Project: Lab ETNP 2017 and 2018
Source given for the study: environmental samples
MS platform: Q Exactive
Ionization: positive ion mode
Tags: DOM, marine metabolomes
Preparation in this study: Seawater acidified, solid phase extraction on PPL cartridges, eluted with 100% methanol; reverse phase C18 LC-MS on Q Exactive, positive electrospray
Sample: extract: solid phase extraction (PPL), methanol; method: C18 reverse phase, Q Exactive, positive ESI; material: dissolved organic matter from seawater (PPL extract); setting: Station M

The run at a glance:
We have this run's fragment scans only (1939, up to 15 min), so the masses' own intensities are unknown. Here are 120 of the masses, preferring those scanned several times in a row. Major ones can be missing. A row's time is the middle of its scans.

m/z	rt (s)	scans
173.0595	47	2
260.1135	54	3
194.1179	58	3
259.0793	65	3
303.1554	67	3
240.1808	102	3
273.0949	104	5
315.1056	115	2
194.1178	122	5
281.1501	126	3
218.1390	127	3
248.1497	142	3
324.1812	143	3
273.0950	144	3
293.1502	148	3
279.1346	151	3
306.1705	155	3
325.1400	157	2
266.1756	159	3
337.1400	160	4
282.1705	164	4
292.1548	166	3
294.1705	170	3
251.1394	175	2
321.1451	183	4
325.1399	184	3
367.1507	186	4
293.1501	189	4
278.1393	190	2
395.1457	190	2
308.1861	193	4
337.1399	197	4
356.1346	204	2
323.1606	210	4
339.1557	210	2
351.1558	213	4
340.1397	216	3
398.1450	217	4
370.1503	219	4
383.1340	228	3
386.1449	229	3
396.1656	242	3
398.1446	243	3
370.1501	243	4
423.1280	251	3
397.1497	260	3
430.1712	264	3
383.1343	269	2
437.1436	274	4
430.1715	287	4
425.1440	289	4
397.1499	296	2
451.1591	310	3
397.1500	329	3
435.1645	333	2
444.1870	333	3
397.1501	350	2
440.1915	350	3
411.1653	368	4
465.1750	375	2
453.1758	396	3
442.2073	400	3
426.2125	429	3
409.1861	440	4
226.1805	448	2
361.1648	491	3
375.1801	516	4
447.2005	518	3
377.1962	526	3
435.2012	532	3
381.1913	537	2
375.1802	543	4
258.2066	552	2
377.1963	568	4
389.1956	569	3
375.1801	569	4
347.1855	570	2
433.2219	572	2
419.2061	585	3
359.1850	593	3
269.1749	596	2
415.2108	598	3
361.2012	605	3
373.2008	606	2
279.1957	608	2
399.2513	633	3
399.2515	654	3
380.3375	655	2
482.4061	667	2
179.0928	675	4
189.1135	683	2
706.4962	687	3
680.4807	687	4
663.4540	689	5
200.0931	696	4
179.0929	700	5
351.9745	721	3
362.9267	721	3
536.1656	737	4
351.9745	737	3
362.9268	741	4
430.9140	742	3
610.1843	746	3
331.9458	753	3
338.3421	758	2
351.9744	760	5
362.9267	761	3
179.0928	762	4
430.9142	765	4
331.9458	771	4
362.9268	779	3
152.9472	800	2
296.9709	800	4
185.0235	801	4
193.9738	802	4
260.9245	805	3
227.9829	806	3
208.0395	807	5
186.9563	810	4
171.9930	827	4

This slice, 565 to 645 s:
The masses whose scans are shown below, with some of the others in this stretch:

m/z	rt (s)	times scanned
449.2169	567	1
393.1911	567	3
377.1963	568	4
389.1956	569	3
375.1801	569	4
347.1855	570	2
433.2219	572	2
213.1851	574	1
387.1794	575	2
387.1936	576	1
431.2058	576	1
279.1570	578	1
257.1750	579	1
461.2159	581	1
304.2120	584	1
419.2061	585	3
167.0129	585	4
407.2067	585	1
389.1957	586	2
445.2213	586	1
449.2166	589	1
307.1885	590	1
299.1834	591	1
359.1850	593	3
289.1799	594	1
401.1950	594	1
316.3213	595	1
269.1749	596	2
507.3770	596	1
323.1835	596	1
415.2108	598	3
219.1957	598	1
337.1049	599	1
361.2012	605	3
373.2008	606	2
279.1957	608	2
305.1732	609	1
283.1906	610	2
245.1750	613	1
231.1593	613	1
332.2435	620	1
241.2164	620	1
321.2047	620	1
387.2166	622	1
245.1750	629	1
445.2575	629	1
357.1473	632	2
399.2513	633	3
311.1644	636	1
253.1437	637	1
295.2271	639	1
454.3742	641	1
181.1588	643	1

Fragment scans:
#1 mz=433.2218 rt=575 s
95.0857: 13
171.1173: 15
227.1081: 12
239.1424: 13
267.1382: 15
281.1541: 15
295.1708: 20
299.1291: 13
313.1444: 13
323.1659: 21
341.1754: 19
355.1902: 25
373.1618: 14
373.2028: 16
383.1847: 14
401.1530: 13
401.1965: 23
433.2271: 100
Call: Likely formula C24H32O7 ([M+H]+, ion C24H33O7+). (p = 0.81).
Peak formulas, by exact mass:
- 95.0857 C7H11+
- 171.1173 C13H15+
- 239.1424 C17H19O+
- 267.1382 C18H19O2+
- 281.1541 C19H21O2+
- 299.1291 C18H19O4+
- 313.1444 C19H21O4+
- 341.1754 C21H25O4+ loss of C3H8O3
- 355.1902 C22H27O4+ loss of C2H6O3
- 383.1847 C23H27O5+
- 401.1965 C23H29O6+ loss of CH4O
- 433.2271 C24H33O7+ (precursor)
Chance of each structure:
- Nigakilactone E, COC1=CC(C)C2CC3OC(=O)CC4C(C)(O)C(OC)C(OC(C)=O)C(C2(C)C1=O)C34C as [M+H-H2O]+ 0.06
- CCCOC1CC(C(=O)OC)C2(C)CCC3C(=O)OC(c4ccoc4)CC3(C)C2C1=O as [M+H]+ 0.06
- not listed 0.88

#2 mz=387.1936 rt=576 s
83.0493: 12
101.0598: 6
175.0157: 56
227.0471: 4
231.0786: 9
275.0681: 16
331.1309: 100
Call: Tentative composition C21H27N2O5+.

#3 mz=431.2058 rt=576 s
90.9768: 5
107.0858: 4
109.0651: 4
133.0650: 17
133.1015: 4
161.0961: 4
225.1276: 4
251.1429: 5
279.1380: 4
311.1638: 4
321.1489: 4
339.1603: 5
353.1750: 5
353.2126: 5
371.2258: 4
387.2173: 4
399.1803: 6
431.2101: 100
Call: Mass differences fit CH4O to 399.1803, CO2 to 387.2173, C6H12O6 to 251.1429. Fragments with one fitting formula: 133.1015 C10H13+, 109.0651 C7H9O+, 107.0858 C8H11+. Tentative formulas, best first: C24H31O7+, score 0.20. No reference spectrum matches.

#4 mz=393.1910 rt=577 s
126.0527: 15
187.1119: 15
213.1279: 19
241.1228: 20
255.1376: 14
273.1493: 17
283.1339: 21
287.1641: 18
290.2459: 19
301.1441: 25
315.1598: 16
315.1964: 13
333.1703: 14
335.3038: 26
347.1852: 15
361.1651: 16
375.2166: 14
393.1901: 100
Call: Tentative composition C21H29O7+. This scan alone may not settle the call. (p = 0.81).
Peak formulas, by exact mass:
- 187.1119 C13H15O+
- 213.1279 C15H17O+
- 241.1228 C16H17O2+
- 255.1376 C17H19O2+
- 273.1493 C17H21O3+
- 283.1339 C18H19O3+
- 287.1641 C18H23O3+
- 301.1441 C18H21O4+ loss of C3H8O3
- 315.1598 C19H23O4+ loss of C2H6O3
- 315.1964 C20H27O3+ loss of CH2O4
- 333.1703 C19H25O5+ loss of C2H4O2
- 347.1852 C20H27O5+ loss of CH2O2
- 361.1651 C20H25O6+ loss of CH4O
- 393.1901 C21H29O7+ (precursor)

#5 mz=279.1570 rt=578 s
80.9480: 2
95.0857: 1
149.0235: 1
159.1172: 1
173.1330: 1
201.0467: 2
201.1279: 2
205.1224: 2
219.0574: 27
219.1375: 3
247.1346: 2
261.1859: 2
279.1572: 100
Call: Tentative composition C14H24NaO4+. Another ion of the same compound would help confirm this.

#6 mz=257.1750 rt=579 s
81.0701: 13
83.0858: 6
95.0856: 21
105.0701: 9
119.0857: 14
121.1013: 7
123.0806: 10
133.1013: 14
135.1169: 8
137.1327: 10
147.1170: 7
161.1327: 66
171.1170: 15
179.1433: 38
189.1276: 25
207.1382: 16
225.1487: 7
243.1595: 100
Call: Tentatively the lipid FA 13:2;O2 methyl ester (C14H24O4, [M+H]+). (p = 0.56).
Peak formulas, by exact mass:
- 81.0701 C6H9+
- 83.0858 C6H11+
- 95.0856 C7H11+
- 105.0701 C8H9+
- 119.0857 C9H11+
- 121.1013 C9H13+
- 123.0806 C8H11O+
- 133.1013 C10H13+
- 135.1169 C10H15+
- 137.1327 C10H17+
- 147.1170 C11H15+
- 161.1327 C12H17+
- 171.1170 C13H15+
- 179.1433 C12H19O+ loss of C2H6O3
- 189.1276 C13H17O+
- 207.1382 C13H19O2+
- 225.1487 C13H21O3+ loss of CH4O
- 243.1595 C13H23O4+ loss of CH2

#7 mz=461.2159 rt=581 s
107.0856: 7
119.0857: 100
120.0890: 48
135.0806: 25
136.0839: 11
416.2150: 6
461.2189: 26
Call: Tentative composition C25H33O8+. This scan alone may not settle the call. (p = 0.67).
Peak formulas, by exact mass:
- 107.0856 C8H11+
- 119.0857 C9H11+
- 135.0806 C9H11O+
- 461.2189 C25H33O8+ (precursor)

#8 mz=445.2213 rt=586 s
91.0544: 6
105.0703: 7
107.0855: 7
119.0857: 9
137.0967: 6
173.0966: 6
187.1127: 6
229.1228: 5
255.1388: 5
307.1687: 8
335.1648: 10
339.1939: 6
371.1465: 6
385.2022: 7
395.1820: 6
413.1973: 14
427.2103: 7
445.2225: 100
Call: Tentative composition C25H33O7+. This scan alone may not settle the call. (p = 0.90).
Peak formulas, by exact mass:
- 91.0544 C7H7+
- 105.0703 C8H9+
- 107.0855 C8H11+
- 119.0857 C9H11+
- 137.0967 C9H13O+
- 173.0966 C12H13O+
- 187.1127 C13H15O+
- 229.1228 C15H17O2+
- 255.1388 C17H19O2+
- 307.1687 C21H23O2+
- 335.1648 C22H23O3+
- 385.2022 C23H29O5+ loss of C2H4O2
- 413.1973 C24H29O6+ loss of CH4O
- 445.2225 C25H33O7+ (precursor)

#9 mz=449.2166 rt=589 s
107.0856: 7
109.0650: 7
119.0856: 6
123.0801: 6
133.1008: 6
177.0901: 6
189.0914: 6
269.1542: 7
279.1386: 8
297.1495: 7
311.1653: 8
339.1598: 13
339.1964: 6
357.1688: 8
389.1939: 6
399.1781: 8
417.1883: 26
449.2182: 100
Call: Tentative composition C24H33O8+. This scan alone may not settle the call. (p = 0.86).
Peak formulas, by exact mass:
- 107.0856 C8H11+
- 109.0650 C7H9O+
- 119.0856 C9H11+
- 123.0801 C8H11O+
- 133.1008 C10H13+
- 189.0914 C12H13O2+
- 269.1542 C18H21O2+
- 297.1495 C19H21O3+
- 311.1653 C20H23O3+
- 339.1598 C21H23O4+
- 339.1964 C22H27O3+
- 449.2182 C24H33O8+ (precursor)

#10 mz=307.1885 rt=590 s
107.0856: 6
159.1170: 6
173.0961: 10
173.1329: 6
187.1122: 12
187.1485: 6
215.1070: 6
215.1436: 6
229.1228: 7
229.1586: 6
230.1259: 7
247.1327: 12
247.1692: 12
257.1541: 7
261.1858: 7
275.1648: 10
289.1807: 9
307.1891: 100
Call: Likely formula C16H28O4 ([M+Na]+, ion C16H28NaO4+). This scan alone may not settle the call. (p = 0.82).
Peak formulas, by exact mass:
- 107.0856 C8H11+
- 159.1170 C12H15+
- 173.1329 C13H17+
- 187.1122 C13H15O+
- 187.1485 C14H19+
- 215.1436 C15H19O+
- 229.1586 C16H21O+
- 247.1692 C16H23O2+
- 307.1891 C16H28NaO4+ (precursor)

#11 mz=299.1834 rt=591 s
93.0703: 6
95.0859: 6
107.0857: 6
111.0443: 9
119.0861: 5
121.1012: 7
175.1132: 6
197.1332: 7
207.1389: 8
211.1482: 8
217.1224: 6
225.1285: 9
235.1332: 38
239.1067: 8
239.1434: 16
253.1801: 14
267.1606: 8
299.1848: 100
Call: The ion is C14H28NaO5+. Another ion of the same compound would help confirm this.

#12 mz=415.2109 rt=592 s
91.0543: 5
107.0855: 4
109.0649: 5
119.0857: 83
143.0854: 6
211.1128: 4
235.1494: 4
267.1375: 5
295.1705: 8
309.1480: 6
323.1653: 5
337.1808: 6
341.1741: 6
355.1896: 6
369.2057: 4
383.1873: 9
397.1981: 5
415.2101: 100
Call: Tentative composition C24H31O6+. This scan alone may not settle the call. (p = 0.90).
Peak formulas, by exact mass:
- 91.0543 C7H7+
- 107.0855 C8H11+
- 109.0649 C7H9O+
- 119.0857 C9H11+
- 143.0854 C11H11+
- 211.1128 C15H15O+
- 235.1494 C18H19+
- 267.1375 C18H19O2+
- 295.1705 C20H23O2+
- 309.1480 C20H21O3+
- 323.1653 C21H23O3+ loss of C3H8O3
- 337.1808 C22H25O3+ loss of C2H6O3
- 341.1741 C21H25O4+ loss of C3H6O2
- 355.1896 C22H27O4+ loss of C2H4O2
- 369.2057 C23H29O4+ loss of CH2O2
- 415.2101 C24H31O6+ (precursor)

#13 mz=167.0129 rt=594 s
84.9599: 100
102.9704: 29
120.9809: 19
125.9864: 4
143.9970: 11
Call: Likely inorganic or metal-containing ion. (p = 0.80)

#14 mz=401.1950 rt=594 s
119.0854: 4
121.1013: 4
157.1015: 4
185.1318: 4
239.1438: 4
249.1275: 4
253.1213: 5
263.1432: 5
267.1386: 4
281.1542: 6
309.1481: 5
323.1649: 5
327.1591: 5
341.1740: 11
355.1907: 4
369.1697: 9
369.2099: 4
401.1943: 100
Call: Tentative composition C23H29O6+. This scan alone may not settle the call. (p = 0.75).
Peak formulas, by exact mass:
- 119.0854 C9H11+
- 121.1013 C9H13+
- 157.1015 C12H13+
- 185.1318 C14H17+
- 239.1438 C17H19O+
- 249.1275 C18H17O+
- 263.1432 C19H19O+
- 267.1386 C18H19O2+
- 281.1542 C19H21O2+
- 309.1481 C20H21O3+ loss of C3H8O3
- 323.1649 C21H23O3+ loss of C2H6O3
- 327.1591 C20H23O4+ loss of C3H6O2
- 341.1740 C21H25O4+ loss of C2H4O2
- 355.1907 C22H27O4+ loss of CH2O2
- 369.1697 C22H25O5+ loss of CH4O
- 401.1943 C23H29O6+ (precursor)

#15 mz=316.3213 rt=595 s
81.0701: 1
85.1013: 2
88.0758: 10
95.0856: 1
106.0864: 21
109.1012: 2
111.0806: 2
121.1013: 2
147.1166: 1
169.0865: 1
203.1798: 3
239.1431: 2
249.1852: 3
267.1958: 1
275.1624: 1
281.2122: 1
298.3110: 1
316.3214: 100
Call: The ion is C19H42NO2+. (p = 0.92).
Peak formulas, by exact mass:
- 81.0701 C6H9+
- 85.1013 C6H13+
- 88.0758 C4H10NO+
- 95.0856 C7H11+
- 106.0864 C4H12NO2+
- 109.1012 C8H13+
- 111.0806 C7H11O+
- 121.1013 C9H13+
- 298.3110 C19H40NO+ loss of H2O
- 316.3214 C19H42NO2+ (precursor)
Chance of each structure for C19H38O2 [M+NH4]+:
- FA 19:0, CCCCCCCCCCCCCCCCCCC(=O)O 0.24
- Methyl stearate, CCCCCCCCCCCCCCCCCC(=O)OC 0.22
- not listed 0.54

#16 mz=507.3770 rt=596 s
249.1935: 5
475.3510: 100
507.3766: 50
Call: Likely formula C27H52N2O5 ([M+Na]+, ion C27H52N2NaO5+). (p = 0.80).
Peak formulas, by exact mass:
- 249.1935 C13H26N2NaO+
- 475.3510 C26H48N2NaO4+ loss of CH4O
- 507.3766 C27H52N2NaO5+ (precursor)

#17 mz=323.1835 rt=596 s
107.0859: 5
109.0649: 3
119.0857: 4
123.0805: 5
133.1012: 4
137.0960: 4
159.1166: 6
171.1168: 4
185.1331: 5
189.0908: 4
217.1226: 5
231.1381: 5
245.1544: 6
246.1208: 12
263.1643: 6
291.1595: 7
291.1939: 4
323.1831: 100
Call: The ion is C16H28NaO5+. Another ion of the same compound would help confirm this. (p = 0.93).
Peak formulas, by exact mass:
- 107.0859 C8H11+
- 109.0649 C7H9O+
- 119.0857 C9H11+
- 123.0805 C8H11O+
- 133.1012 C10H13+
- 137.0960 C9H13O+
- 159.1166 C12H15+
- 171.1168 C13H15+
- 185.1331 C14H17+
- 217.1226 C14H17O2+
- 231.1381 C15H19O2+
- 245.1544 C16H21O2+
- 263.1643 C16H23O3+
- 323.1831 C16H28NaO5+ (precursor)

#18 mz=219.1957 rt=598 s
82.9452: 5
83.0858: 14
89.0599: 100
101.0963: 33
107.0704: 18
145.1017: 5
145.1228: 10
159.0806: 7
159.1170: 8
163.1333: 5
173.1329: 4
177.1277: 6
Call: Tentatively 1-[2-(2-butoxyethoxy)ethoxy]butane, CCCCOCCOCCOCCCC or a related isomer (C12H26O3, [M+H]+). (p = 0.51).
Peak formulas, by exact mass:
- 83.0858 C6H11+
- 101.0963 C6H13O+
- 107.0704 C4H11O3+
- 145.1228 C8H17O2+ loss of C4H10O
- 163.1333 C8H19O3+ loss of C4H8

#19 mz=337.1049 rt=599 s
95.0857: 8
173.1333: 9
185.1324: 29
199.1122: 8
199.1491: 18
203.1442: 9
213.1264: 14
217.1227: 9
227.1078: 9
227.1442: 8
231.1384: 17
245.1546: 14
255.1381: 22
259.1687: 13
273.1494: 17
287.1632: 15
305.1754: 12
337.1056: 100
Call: Tentative composition C18H18NaO5+. This scan alone may not settle the call.

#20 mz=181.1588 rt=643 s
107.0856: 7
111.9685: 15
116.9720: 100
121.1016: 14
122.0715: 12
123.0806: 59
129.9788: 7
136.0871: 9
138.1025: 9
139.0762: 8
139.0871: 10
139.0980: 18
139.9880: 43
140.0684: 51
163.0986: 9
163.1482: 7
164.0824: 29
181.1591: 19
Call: Tentative composition C12H21O+. Much of the strong signal is not assigned to this ion.

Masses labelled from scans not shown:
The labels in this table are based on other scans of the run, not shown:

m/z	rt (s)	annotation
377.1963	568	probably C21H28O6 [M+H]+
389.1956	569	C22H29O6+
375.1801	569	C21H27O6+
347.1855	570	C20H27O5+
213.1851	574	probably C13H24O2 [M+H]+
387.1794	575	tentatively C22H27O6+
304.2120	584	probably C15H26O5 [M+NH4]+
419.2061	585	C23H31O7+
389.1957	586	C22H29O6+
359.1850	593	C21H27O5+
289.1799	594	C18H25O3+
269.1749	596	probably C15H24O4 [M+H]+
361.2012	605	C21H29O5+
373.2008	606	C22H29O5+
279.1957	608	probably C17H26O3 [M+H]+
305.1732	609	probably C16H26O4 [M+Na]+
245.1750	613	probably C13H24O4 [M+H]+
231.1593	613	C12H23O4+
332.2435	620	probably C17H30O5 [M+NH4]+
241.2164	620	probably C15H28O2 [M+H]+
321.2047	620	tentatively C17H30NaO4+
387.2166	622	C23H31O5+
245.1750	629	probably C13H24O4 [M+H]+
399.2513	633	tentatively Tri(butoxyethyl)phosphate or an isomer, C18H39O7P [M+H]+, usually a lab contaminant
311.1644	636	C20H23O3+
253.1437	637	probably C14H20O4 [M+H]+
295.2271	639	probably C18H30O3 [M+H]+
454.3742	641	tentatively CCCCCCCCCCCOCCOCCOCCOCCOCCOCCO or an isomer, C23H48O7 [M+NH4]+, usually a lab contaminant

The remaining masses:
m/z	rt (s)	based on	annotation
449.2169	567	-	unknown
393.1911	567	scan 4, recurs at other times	tentatively C21H29O7+ (perhaps background, or a peak's tail)
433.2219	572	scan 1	probably C24H32O7 [M+H]+
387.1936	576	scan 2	tentatively C21H27N2O5+
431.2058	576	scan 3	unknown
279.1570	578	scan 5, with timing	probably [M+Na]+ of the molecule that gives 257.1750 (tentatively FA 13:2;O2 methyl ester)
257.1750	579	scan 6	tentatively FA 13:2;O2 methyl ester, C14H24O4 [M+H]+
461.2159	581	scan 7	tentatively C25H33O8+
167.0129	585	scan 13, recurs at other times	probably an inorganic or metal-containing ion (perhaps background, or a peak's tail)
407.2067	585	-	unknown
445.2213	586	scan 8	tentatively C25H33O7+
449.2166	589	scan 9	tentatively C24H33O8+
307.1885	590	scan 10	probably C16H28O4 [M+Na]+
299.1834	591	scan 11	probably C14H28NaO5+
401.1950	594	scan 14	tentatively C23H29O6+
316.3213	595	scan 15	C19H42NO2+
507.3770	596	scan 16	probably C27H52N2O5 [M+Na]+
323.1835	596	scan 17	probably C16H28NaO5+
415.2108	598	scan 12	tentatively C24H31O6+
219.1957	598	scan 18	tentatively 1-[2-(2-butoxyethoxy)ethoxy]butane or an isomer, C12H26O3 [M+H]+, usually a lab contaminant
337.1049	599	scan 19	tentatively C18H18NaO5+
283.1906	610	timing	probably [M+H]+ of the molecule that gives 305.1732 (C16H26O4)
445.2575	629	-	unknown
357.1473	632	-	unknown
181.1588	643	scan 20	tentatively C12H21O+ (the spectrum may be mixed)

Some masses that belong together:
- At 579 s, 2 masses probably come from one molecule, tentatively FA 13:2;O2 methyl ester (C14H24O4): 257.1750 [M+H]+ and 279.1570 [M+Na]+.
- At 609 s, 2 masses probably come from one molecule, C16H26O4: 305.1732 [M+Na]+ and 283.1906 [M+H]+.